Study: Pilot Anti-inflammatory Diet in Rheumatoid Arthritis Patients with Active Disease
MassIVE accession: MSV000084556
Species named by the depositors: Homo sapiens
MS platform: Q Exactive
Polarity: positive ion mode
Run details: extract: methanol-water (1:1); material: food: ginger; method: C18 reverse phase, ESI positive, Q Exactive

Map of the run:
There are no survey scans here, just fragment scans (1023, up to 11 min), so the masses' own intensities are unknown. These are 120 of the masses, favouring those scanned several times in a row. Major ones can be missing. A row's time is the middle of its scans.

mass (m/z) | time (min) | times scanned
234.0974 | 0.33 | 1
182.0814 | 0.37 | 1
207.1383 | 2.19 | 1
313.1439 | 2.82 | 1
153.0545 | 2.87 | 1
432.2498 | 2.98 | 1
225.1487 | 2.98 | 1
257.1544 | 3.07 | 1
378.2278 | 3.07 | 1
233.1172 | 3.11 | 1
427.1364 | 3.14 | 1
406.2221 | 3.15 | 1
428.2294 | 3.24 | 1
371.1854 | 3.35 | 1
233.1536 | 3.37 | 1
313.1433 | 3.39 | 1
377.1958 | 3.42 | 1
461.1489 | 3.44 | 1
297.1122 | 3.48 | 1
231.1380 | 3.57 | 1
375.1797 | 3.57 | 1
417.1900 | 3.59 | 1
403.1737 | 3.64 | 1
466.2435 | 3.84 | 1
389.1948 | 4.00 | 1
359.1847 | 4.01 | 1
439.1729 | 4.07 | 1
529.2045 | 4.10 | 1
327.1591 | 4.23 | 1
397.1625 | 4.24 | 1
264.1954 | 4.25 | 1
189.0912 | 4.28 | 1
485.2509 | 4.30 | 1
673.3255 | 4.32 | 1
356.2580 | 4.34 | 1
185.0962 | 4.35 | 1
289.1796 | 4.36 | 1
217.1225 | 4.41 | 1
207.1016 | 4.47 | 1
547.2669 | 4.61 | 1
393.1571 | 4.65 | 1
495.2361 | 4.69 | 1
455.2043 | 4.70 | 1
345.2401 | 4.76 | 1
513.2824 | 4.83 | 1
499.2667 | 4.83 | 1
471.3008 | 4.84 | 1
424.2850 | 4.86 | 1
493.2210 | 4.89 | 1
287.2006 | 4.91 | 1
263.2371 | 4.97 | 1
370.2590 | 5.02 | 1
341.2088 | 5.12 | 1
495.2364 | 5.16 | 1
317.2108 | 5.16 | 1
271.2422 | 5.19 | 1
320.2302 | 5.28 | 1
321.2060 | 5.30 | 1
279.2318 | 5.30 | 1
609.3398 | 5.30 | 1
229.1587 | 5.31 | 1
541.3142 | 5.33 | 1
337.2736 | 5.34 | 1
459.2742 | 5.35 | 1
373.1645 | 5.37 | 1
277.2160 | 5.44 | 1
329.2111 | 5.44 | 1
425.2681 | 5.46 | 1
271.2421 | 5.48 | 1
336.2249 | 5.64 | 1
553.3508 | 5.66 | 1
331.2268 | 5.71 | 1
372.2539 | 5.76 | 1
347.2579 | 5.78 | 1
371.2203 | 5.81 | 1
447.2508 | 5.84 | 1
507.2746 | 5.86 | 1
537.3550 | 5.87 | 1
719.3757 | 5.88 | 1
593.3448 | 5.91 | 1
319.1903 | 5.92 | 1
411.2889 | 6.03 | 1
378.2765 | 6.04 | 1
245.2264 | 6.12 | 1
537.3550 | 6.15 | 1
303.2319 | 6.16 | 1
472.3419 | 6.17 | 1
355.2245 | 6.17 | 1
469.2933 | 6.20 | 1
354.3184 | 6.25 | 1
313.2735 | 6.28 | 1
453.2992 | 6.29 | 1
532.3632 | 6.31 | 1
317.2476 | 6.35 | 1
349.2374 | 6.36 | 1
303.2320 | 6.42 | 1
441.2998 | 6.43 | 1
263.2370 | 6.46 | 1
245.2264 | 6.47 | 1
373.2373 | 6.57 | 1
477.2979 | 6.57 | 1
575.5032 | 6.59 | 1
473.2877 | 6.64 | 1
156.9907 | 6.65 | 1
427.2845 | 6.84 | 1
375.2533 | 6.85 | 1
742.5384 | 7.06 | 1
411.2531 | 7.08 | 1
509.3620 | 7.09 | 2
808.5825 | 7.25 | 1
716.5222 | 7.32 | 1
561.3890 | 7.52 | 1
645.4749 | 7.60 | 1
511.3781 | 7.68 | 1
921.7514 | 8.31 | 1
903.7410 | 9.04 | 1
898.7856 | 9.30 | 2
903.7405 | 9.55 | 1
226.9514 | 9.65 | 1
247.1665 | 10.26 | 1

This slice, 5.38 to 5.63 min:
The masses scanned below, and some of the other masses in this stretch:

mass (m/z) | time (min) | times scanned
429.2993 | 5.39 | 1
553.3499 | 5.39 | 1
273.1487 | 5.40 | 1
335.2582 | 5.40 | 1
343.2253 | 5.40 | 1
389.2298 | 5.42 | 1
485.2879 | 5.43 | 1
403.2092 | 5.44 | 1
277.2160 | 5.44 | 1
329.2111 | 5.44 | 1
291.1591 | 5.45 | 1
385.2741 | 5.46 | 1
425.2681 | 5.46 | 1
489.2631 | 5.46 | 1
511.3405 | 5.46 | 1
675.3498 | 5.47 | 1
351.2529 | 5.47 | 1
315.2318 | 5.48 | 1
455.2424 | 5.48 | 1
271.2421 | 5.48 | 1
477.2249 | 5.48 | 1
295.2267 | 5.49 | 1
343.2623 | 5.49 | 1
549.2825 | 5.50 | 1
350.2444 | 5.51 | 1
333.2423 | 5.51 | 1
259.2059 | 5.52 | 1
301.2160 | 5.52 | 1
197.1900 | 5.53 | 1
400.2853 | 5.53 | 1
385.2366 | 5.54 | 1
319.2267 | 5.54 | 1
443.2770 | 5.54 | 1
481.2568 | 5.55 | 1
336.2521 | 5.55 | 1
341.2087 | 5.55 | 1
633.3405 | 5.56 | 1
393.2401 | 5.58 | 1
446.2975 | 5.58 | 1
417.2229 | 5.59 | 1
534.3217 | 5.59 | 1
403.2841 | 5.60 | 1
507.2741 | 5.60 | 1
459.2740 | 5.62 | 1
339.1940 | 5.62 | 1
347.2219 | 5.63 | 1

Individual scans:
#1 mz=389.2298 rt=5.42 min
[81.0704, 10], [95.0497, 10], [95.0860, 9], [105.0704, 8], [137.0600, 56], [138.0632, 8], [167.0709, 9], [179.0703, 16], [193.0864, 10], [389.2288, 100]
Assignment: Ion formula probably C21H34NaO5+. Estimated probability 0.65.
Peak formulas, by exact mass:
  389.2288: precursor
  193.0864: C11H13O3+
  179.0703: C10H11O3+
  167.0709: C9H11O3+
  105.0704: C8H9+
  95.0860: C7H11+
  95.0497: C6H7O+
  81.0704: C6H9+

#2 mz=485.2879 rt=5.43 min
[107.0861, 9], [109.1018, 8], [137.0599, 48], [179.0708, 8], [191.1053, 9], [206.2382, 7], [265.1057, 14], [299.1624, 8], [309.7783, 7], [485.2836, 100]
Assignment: Small ions: 109.1018 C8H13+, 107.0861 C8H11+. Formula candidates: C27H42NaO6+ 0.29.

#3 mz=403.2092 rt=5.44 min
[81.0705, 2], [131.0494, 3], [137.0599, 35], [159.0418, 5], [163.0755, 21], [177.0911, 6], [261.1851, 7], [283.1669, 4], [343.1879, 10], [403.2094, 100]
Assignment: Likely Diacetoxy-6-gingerdiol, CCCCCC(CC(CCc1ccc(O)c(OC)c1)OC(C)=O)OC(C)=O or a close isomer (C21H32O6, [M+Na]+). Estimated probability 0.75.
Peak formulas, by exact mass:
  403.2094: precursor
  343.1879: C19H28NaO4+ loss of C2H4O2
  283.1669: C17H24NaO2+
  261.1851: C17H25O2+
  177.0911: C11H13O2+
  163.0755: C10H11O2+
  159.0418: C8H8NaO2+
  131.0494: C9H7O+
  81.0705: C6H9+

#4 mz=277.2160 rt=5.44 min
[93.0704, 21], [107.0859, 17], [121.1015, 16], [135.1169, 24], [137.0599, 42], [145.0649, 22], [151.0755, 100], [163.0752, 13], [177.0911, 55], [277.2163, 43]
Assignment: Ion formula C18H29O2+; adduct and structure open. Estimated probability 1.00.
Peak formulas, by exact mass:
  277.2163: precursor
  177.0911: C11H13O2+
  163.0752: C10H11O2+
  151.0755: C9H11O2+
  145.0649: C10H9O+
  135.1169: C10H15+
  121.1015: C9H13+
  107.0859: C8H11+
  93.0704: C7H9+

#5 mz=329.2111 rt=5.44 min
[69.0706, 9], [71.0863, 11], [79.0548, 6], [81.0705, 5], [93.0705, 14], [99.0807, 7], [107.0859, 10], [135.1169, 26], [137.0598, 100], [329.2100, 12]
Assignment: Ion formula C21H29O3+; adduct and structure open. Estimated probability 0.99.
Peak formulas, by exact mass:
  329.2100: precursor
  135.1169: C10H15+
  107.0859: C8H11+
  99.0807: C6H11O+
  93.0705: C7H9+
  81.0705: C6H9+
  79.0548: C6H7+
  71.0863: C5H11+
  69.0706: C5H9+

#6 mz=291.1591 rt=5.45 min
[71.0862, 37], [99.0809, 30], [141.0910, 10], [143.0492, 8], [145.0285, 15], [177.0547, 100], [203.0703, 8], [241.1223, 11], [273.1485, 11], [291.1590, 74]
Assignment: Ion formula C17H23O4+; adduct and structure open. Estimated probability 1.00.
Peak formulas, by exact mass:
  291.1590: precursor
  273.1485: C17H21O3+ loss of H2O
  241.1223: C16H17O2+
  203.0703: C12H11O3+ loss of C5H12O
  177.0547: C10H9O3+
  145.0285: C9H5O2+
  143.0492: C10H7O+
  141.0910: C8H13O2+
  99.0809: C6H11O+
  71.0862: C5H11+

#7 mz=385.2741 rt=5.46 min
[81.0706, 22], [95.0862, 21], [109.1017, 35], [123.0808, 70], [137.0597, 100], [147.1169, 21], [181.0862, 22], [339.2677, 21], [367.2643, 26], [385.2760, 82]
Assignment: Ion formula C25H37O3+; adduct and structure open. Estimated probability 0.99.
Peak formulas, by exact mass:
  385.2760: precursor
  367.2643: C25H35O2+ loss of H2O
  339.2677: C24H35O+ loss of CH2O2
  181.0862: C10H13O3+
  147.1169: C11H15+
  123.0808: C8H11O+
  109.1017: C8H13+
  95.0862: C7H11+
  81.0706: C6H9+

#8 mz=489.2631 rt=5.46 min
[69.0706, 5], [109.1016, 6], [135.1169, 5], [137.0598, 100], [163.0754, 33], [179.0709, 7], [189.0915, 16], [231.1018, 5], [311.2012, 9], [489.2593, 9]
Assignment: Formula candidates: C31H37O5+ 0.73; C23H41N2O7S+ 0.10. Assuming C31H37O5+: assigned ions: 311.2012 C21H27O2+, 231.1018 C14H15O3+, 189.0915 C12H13O2+, 179.0709 C10H11O3+, 163.0754 C10H11O2+, 135.1169 C10H15+, 109.1016 C8H13+, 69.0706 C5H9+.

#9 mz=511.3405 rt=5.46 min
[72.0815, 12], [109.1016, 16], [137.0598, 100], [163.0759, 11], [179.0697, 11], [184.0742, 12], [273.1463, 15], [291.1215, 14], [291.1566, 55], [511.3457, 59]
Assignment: Small ions: 109.1016 C8H13+, 72.0815 C4H10N+.

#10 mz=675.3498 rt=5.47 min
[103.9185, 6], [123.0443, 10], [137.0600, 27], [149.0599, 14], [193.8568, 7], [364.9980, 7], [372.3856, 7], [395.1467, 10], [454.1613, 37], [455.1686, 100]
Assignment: Small ions: 123.0443 C7H7O2+. Formula candidates: C36H55N2O6S2+ 0.15.

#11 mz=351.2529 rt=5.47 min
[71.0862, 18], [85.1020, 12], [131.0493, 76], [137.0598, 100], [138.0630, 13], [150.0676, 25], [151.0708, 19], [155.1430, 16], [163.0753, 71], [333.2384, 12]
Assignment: Ion C21H35O4+, likely [M+H]+ of C21H34O4; structure open. Estimated probability 0.93. Class: Phenols.
Peak formulas, by exact mass:
  163.0753: C10H11O2+
  155.1430: C10H19O+
  150.0676: C9H10O2+•
  131.0493: C9H7O+
  85.1020: C6H13+
  71.0862: C5H11+
Possible structures for C21H34O4 [M+H]+ (probability):
  CCCCCCCCCC(=O)CC(O)CCc1ccc(O)c(OC)c1 (in silico) (0.16)
  none of these (0.84)

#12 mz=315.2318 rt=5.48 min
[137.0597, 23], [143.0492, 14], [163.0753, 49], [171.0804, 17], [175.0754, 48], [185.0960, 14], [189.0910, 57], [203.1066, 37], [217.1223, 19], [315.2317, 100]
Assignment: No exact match. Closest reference: 6-Gingerol, CCCCCC(O)CC(=O)CCc1ccc(O)c(OC)c1 ([M+H-2H2O]+ 259.1693), shifted by +56.0626 (+C4H8). That gives C21H31O2+.
Peak formulas, by exact mass:
  315.2317: precursor
  217.1223: C14H17O2+ loss of C7H14
  203.1066: C13H15O2+
  189.0910: C12H13O2+
  185.0960: C13H13O+
  175.0754: C11H11O2+
  171.0804: C12H11O+
  163.0753: C10H11O2+
  143.0492: C10H7O+

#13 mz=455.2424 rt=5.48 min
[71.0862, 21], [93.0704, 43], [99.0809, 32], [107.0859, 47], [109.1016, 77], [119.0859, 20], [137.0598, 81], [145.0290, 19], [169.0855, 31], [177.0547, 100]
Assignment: Formula candidates: C27H35O6+ 0.77. Assuming C27H35O6+: assigned product ions: 177.0547 C10H9O3+, 169.0855 C9H13O3+, 145.0290 C9H5O2+, 119.0859 C9H11+, 109.1016 C8H13+, 107.0859 C8H11+, 99.0809 C6H11O+, 93.0704 C7H9+, 71.0862 C5H11+.

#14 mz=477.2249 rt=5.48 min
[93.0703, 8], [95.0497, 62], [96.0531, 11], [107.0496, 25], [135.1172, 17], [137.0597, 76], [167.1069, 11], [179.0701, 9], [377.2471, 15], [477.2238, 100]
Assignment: Small ions: 135.1172 C10H15+, 107.0496 C7H7O+, 95.0497 C6H7O+, 93.0703 C7H9+. Formula candidates: C27H34NaO6+ 0.14.

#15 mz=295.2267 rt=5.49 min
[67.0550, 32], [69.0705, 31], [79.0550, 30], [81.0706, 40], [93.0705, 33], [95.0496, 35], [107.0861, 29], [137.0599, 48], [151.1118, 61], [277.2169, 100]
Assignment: Ion C18H31O3+, likely [M+H]+ of C18H30O3; structure open. Estimated probability 0.87.
Peak formulas, by exact mass:
  277.2169: C18H29O2+ loss of H2O
  151.1118: C10H15O+
  107.0861: C8H11+
  95.0496: C6H7O+
  93.0705: C7H9+
  81.0706: C6H9+
  79.0550: C6H7+
  69.0705: C5H9+
  67.0550: C5H7+

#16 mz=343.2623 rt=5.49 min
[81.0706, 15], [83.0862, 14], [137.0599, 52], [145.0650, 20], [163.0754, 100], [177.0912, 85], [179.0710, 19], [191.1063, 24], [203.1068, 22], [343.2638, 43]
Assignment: Ion formula C23H35O2+; adduct and structure open. Estimated probability 0.97.
Peak formulas, by exact mass:
  343.2638: precursor
  203.1068: C13H15O2+
  191.1063: C12H15O2+
  177.0912: C11H13O2+
  163.0754: C10H11O2+
  145.0650: C10H9O+
  83.0862: C6H11+
  81.0706: C6H9+
Possible structures (probability):
  CCCCCCCCCCCC(O)CC(=O)CCc1ccc(O)c(OC)c1 as [M+H-2H2O]+ (0.08)
  CCCCC=CCCCCCCCC(=O)CCc1ccc(O)c(OC)c1 as [M+H-H2O]+ (in silico) (0.03)
  none of these (0.89)

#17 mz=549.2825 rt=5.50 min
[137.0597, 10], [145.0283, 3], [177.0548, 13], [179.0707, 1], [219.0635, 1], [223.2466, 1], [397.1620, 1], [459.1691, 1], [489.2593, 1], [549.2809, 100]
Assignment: Ion formula probably C31H42NaO7+. Estimated probability 0.74.
Peak formulas, by exact mass:
  549.2809: precursor
  397.1620: C21H26NaO6+
  219.0635: C10H12NaO4+
  179.0707: C10H11O3+
  177.0548: C10H9O3+
  145.0283: C9H5O2+

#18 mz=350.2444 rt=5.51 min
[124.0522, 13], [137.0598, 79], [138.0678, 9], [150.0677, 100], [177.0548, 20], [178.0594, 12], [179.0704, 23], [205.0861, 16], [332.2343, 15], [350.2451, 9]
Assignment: Precursor loses H2O to 332.2343. Formula candidates: C19H32N3O3+ 0.84. Top candidate: [M+H]+ of C19H31N3O3. Assuming C19H32N3O3+: assigned ions: 332.2343 C19H30N3O2+, 205.0861 C12H13O3+, 179.0704 C10H11O3+, 177.0548 C10H9O3+.

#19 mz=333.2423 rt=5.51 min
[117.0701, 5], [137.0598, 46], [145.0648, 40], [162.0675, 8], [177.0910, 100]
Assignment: Appears at about the same time as scan 11, and the two masses fit one molecule, C21H34O4, as [M+H]+ there and [M+H-H2O]+ here. C21H34O4, seen as [M+H-H2O]+. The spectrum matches 10-Gingerol, CCCCCCCCCC(O)CC(=O)CCc1ccc(O)c(OC)c1 (MSI level 2). The spectrum does not place double bonds or branches.
Peak formulas, by exact mass:
  177.0910: C11H13O2+
  145.0648: C10H9O+
  117.0701: C9H9+

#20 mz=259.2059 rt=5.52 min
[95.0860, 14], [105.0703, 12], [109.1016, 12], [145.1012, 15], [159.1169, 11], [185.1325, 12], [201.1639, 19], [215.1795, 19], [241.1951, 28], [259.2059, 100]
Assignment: Elutes with scan 15, and together they fit one molecule, C18H30O3, as [M+H]+ there and [M+H-2H2O]+ here. That would make the ion C18H27O+.
Peak formulas, by exact mass:
  259.2059: precursor
  241.1951: C18H25+ loss of H2O
  215.1795: C16H23+ loss of C2H4O
  201.1639: C15H21+ loss of C3H6O
  185.1325: C14H17+ loss of C4H10O
  159.1169: C12H15+
  145.1012: C11H13+
  109.1016: C8H13+
  105.0703: C8H9+
  95.0860: C7H11+

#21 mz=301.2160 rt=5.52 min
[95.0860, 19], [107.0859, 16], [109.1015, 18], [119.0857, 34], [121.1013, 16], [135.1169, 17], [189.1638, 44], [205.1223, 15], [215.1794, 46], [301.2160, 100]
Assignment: Ion formula C20H29O2+; adduct and structure open. Estimated probability 1.00.
Peak formulas, by exact mass:
  301.2160: precursor
  215.1794: C16H23+ loss of C4H6O2
  205.1223: C13H17O2+ loss of C7H12
  189.1638: C14H21+
  135.1169: C10H15+
  121.1013: C9H13+
  119.0857: C9H11+
  109.1015: C8H13+
  107.0859: C8H11+
  95.0860: C7H11+

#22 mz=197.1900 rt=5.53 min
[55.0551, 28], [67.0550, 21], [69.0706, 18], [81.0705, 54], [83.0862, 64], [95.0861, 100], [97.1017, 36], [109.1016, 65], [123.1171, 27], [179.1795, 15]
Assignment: Ion formula C13H25O+; adduct and structure open. Estimated probability 0.92.
Peak formulas, by exact mass:
  179.1795: C13H23+ loss of H2O
  123.1171: C9H15+ loss of C4H10O
  109.1016: C8H13+ loss of C5H12O
  97.1017: C7H13+
  95.0861: C7H11+
  83.0862: C6H11+
  81.0705: C6H9+
  69.0706: C5H9+
  67.0550: C5H7+
  55.0551: C4H7+

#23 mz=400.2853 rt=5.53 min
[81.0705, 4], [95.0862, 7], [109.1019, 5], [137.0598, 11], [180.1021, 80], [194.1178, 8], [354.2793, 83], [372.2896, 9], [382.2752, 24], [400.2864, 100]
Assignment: Ion formula probably C25H38NO3+. Estimated probability 0.83.
Peak formulas, by exact mass:
  400.2864: precursor
  382.2752: C25H36NO2+ loss of H2O
  372.2896: C24H38NO2+ loss of CO
  354.2793: C24H36NO+ loss of CH2O2
  194.1178: C11H16NO2+
  180.1021: C10H14NO2+
  109.1019: C8H13+
  95.0862: C7H11+
  81.0705: C6H9+

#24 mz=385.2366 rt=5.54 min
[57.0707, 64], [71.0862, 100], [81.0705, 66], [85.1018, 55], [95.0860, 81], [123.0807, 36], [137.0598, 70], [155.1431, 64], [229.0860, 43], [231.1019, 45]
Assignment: Small ions: 155.1431 C10H19O+, 123.0807 C8H11O+, 95.0860 C7H11+, 85.1018 C6H13+, 81.0705 C6H9+, 71.0862 C5H11+. Formula candidates: C24H33O4+ 0.43.

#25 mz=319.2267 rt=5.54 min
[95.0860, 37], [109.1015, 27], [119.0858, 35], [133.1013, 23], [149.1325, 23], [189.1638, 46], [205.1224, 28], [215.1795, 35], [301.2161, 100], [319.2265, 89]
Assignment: Ion formula C20H31O3+; adduct and structure open. Estimated probability 1.00.
Peak formulas, by exact mass:
  319.2265: precursor
  301.2161: C20H29O2+ loss of H2O
  215.1795: C16H23+
  205.1224: C13H17O2+
  189.1638: C14H21+
  149.1325: C11H17+
  133.1013: C10H13+
  119.0858: C9H11+
  109.1015: C8H13+
  95.0860: C7H11+

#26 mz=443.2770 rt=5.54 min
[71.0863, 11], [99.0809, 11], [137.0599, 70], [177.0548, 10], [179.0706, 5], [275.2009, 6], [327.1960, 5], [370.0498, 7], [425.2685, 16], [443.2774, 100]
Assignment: Formula candidates: C20H44O8P+ 0.67; C25H40NaO5+ 0.21. Top candidate: [M+H]+ of C20H43O8P. Assuming C20H44O8P+: assigned product ions: 425.2685 C20H42O7P+, 275.2009 C18H27O2+, 179.0706 C10H11O3+, 177.0548 C10H9O3+, 99.0809 C6H11O+, 71.0863 C5H11+.

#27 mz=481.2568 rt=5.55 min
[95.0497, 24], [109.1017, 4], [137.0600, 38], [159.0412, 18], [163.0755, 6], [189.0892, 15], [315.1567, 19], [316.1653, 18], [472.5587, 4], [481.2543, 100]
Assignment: Ion formula probably C27H38NaO6+. This ion alone may not settle the call. Estimated probability 0.70.
Peak formulas, by exact mass:
  481.2543: precursor
  316.1653: C17H25NaO4+•
  315.1567: C17H24NaO4+
  189.0892: C10H14NaO2+
  163.0755: C10H11O2+
  159.0412: C8H8NaO2+
  109.1017: C8H13+
  95.0497: C6H7O+

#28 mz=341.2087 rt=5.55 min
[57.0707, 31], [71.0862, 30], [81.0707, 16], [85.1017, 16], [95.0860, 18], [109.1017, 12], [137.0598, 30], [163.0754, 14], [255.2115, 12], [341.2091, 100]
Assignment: Ion formula probably C20H30NaO3+. Estimated probability 0.73.
Peak formulas, by exact mass:
  341.2091: precursor
  255.2115: C19H27+ loss of CH3NaO3
  163.0754: C10H11O2+
  109.1017: C8H13+
  95.0860: C7H11+
  85.1017: C6H13+
  81.0707: C6H9+
  71.0862: C5H11+
  57.0707: C4H9+

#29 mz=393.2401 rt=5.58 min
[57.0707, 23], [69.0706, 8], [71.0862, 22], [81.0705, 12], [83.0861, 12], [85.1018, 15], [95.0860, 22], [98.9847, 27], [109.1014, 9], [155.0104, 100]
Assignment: Ion formula C19H38O6P+; adduct and structure open. Estimated probability 1.00. Class: Glycerophospholipids.
Peak formulas, by exact mass:
  155.0104: C3H8O5P+
  109.1014: C8H13+
  98.9847: H4O4P+
  95.0860: C7H11+
  85.1018: C6H13+
  83.0861: C6H11+
  81.0705: C6H9+
  71.0862: C5H11+
  69.0706: C5H9+
  57.0707: C4H9+

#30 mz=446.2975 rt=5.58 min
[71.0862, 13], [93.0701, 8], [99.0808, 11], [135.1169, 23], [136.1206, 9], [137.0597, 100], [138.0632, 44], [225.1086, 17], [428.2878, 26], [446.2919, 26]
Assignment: Precursor loses H2O to 428.2878. Small ions: 135.1169 C10H15+, 99.0808 C6H11O+, 93.0701 C7H9+, 71.0862 C5H11+.

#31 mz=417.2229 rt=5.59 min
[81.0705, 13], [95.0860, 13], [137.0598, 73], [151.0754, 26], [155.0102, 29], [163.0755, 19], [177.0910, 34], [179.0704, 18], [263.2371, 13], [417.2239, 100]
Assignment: Small ions: 95.0860 C7H11+, 81.0705 C6H9+.

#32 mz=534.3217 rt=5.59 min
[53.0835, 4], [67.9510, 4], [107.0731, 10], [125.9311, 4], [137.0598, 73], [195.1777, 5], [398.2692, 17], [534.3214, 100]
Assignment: Ion formula probably C31H45NNaO5+. This ion alone may not settle the call. Estimated probability 0.66.
Peak formulas, by exact mass:
  534.3214: precursor
  398.2692: C25H36NO3+
  107.0731: C7H9N+•

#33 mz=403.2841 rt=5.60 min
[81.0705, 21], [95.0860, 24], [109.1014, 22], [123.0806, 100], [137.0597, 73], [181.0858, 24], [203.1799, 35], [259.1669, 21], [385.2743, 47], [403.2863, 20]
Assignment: Ion formula C25H39O4+; adduct and structure open. Estimated probability 0.98.
Peak formulas, by exact mass:
  403.2863: precursor
  385.2743: C25H37O3+ loss of H2O
  203.1799: C15H23+
  181.0858: C10H13O3+
  123.0806: C8H11O+
  109.1014: C8H13+
  95.0860: C7H11+
  81.0705: C6H9+

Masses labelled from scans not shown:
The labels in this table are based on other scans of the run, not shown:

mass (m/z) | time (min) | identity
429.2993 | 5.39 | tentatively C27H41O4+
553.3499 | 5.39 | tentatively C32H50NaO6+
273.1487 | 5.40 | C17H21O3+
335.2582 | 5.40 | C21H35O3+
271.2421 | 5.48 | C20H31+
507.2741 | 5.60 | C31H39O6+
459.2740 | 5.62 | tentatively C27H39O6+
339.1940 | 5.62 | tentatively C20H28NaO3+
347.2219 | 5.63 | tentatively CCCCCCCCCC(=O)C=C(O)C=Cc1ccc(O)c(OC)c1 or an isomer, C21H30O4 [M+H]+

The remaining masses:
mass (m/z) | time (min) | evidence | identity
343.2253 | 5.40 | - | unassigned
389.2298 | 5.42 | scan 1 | tentatively C21H34NaO5+
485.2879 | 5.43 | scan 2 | unassigned
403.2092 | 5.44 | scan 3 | likely Diacetoxy-6-gingerdiol or an isomer, C21H32O6 [M+Na]+
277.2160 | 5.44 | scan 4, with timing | probably [M+H-H2O]+ of the molecule that gives 295.2267 (C18H30O3)
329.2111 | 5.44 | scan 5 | C21H29O3+
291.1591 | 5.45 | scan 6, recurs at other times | C17H23O4+ (perhaps background, or a peak's tail)
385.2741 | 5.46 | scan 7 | C25H37O3+
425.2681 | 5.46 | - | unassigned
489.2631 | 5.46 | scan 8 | unassigned
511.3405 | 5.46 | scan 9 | unassigned
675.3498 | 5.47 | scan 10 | unassigned
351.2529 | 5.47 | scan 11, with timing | probably [M+H]+ of the molecule that gives 333.2423 (putatively 10-Gingerol or an isomer)
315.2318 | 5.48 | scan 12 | C21H31O2+
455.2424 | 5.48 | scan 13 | unassigned
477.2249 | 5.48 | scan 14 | unassigned
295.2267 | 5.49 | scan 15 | probably C18H30O3 [M+H]+
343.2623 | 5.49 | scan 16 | C23H35O2+
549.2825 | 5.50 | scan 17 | tentatively C31H42NaO7+
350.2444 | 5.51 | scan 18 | unassigned
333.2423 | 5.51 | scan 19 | putatively 10-Gingerol or an isomer, C21H34O4 [M+H-H2O]+
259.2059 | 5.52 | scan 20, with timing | probably [M+H-2H2O]+ of the molecule that gives 295.2267 (C18H30O3)
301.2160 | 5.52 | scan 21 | C20H29O2+
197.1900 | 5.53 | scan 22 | C13H25O+
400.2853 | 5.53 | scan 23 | tentatively C25H38NO3+
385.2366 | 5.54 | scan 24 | unassigned
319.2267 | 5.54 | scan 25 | C20H31O3+
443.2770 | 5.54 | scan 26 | unassigned
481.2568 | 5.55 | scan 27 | tentatively C27H38NaO6+
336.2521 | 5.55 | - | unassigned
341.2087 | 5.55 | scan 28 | tentatively C20H30NaO3+
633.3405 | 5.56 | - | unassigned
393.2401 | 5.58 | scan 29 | C19H38O6P+
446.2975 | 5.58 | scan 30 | unassigned
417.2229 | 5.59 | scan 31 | unassigned
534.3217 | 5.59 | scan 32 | tentatively C31H45NNaO5+
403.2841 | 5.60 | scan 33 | C25H39O4+

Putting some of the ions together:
- At 5.49 min, 3 masses probably come from one molecule, C18H30O3: 295.2267 [M+H]+, 277.2160 [M+H-H2O]+ and 259.2059 [M+H-2H2O]+.
- At 5.51 min, 2 masses probably come from one molecule, putatively 10-Gingerol or an isomer (C21H34O4): 333.2423 [M+H-H2O]+ and 351.2529 [M+H]+.